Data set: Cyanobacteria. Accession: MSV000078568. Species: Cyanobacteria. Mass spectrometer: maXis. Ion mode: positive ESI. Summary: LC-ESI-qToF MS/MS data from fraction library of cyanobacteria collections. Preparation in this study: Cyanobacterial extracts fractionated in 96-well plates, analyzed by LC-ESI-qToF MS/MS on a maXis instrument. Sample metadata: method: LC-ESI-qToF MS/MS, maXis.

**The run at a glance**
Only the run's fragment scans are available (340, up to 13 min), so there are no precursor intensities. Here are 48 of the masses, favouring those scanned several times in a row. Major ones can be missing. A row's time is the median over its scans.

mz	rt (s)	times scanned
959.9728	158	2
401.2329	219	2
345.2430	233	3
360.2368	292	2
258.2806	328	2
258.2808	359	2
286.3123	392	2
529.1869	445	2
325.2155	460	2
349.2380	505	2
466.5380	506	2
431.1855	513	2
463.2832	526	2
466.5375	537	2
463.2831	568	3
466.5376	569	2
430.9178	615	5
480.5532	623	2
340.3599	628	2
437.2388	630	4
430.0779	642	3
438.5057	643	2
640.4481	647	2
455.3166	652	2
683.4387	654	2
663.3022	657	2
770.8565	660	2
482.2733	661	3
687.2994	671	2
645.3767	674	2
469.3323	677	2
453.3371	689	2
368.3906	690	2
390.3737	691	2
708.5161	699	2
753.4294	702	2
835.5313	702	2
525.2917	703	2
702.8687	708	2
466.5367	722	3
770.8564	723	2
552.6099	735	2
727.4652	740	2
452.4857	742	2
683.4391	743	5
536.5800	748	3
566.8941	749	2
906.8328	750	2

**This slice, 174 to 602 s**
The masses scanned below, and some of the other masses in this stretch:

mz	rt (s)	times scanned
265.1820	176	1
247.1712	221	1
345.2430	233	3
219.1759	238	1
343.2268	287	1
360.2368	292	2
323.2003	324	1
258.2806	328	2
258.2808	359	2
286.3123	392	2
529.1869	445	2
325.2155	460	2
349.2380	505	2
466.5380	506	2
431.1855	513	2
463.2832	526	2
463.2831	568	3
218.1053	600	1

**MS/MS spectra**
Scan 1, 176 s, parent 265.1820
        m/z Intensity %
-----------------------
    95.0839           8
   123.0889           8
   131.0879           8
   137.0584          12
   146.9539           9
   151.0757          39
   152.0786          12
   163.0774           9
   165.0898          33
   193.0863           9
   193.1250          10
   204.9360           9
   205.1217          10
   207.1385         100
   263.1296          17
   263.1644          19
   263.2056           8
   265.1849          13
Tentative composition C16H25O3+.
Peaks: m/z 207.1385 C13H19O2+ (C3H6O lost); m/z 205.1217 C13H17O2+ (C3H8O lost); m/z 193.0863 C11H13O3+ (C5H12 lost); m/z 165.0898 C10H13O2+; m/z 151.0757 C9H11O2+; m/z 137.0584 C8H9O2+; m/z 95.0839 C7H11+

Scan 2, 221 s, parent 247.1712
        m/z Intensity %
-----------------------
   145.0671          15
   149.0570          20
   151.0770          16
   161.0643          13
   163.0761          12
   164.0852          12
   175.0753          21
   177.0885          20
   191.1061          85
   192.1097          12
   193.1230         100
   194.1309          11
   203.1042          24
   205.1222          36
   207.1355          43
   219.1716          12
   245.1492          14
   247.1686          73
Tentative composition C16H23O2+.
Peaks: m/z 247.1686 C16H23O2+ precursor; m/z 219.1716 C15H23O+ (CO lost); m/z 207.1355 C13H19O2+ (C3H4 lost); m/z 205.1222 C13H17O2+ (C3H6 lost); m/z 203.1042 C13H15O2+ (C3H8 lost); m/z 193.1230 C12H17O2+ (C4H6 lost); m/z 191.1061 C12H15O2+ (C4H8 lost); m/z 175.0753 C11H11O2+ (C5H12 lost); m/z 163.0761 C10H11O2+ (C6H12 lost); m/z 151.0770 C9H11O2+ (C7H12 lost)

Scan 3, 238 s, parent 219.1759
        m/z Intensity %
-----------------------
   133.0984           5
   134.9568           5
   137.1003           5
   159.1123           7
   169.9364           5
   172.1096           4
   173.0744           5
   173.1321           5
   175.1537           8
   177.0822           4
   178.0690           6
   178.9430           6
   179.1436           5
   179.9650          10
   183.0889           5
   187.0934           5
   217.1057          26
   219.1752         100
Tentative composition C15H23O+. This scan alone may not settle the call.

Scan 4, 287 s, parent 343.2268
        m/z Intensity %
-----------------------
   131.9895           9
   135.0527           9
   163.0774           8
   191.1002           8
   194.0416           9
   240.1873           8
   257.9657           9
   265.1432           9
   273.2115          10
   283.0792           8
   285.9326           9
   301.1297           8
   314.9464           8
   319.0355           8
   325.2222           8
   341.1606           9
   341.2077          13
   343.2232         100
Tentative composition C22H31O3+.

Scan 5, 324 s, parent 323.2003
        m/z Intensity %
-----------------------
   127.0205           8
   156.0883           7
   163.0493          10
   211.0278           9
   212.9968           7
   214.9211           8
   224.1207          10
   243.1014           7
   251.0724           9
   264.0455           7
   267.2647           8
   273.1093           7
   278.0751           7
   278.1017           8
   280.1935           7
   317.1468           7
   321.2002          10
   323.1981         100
Tentative composition C20H28NaO2+. This ion alone may not settle the call.

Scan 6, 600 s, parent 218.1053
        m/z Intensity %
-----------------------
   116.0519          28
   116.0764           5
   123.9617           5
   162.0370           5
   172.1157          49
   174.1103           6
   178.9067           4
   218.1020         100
Tentative composition C10H20NS2+.
Peaks: m/z 218.1020 C10H20NS2+ precursor; m/z 172.1157 C9H18NS+ (CH2S lost); m/z 116.0519 C5H10NS+

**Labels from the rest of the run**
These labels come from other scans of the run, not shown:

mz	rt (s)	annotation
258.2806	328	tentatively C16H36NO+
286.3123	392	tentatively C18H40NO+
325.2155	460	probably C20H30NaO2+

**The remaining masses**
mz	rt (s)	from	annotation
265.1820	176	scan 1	tentatively C16H25O3+
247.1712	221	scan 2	tentatively C16H23O2+
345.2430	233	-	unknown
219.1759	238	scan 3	tentatively C15H23O+
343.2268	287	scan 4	tentatively C22H31O3+
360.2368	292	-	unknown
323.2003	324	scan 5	tentatively C20H28NaO2+
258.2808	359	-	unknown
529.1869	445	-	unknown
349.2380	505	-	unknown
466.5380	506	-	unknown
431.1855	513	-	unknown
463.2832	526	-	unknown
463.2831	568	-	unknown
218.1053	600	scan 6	tentatively C10H20NS2+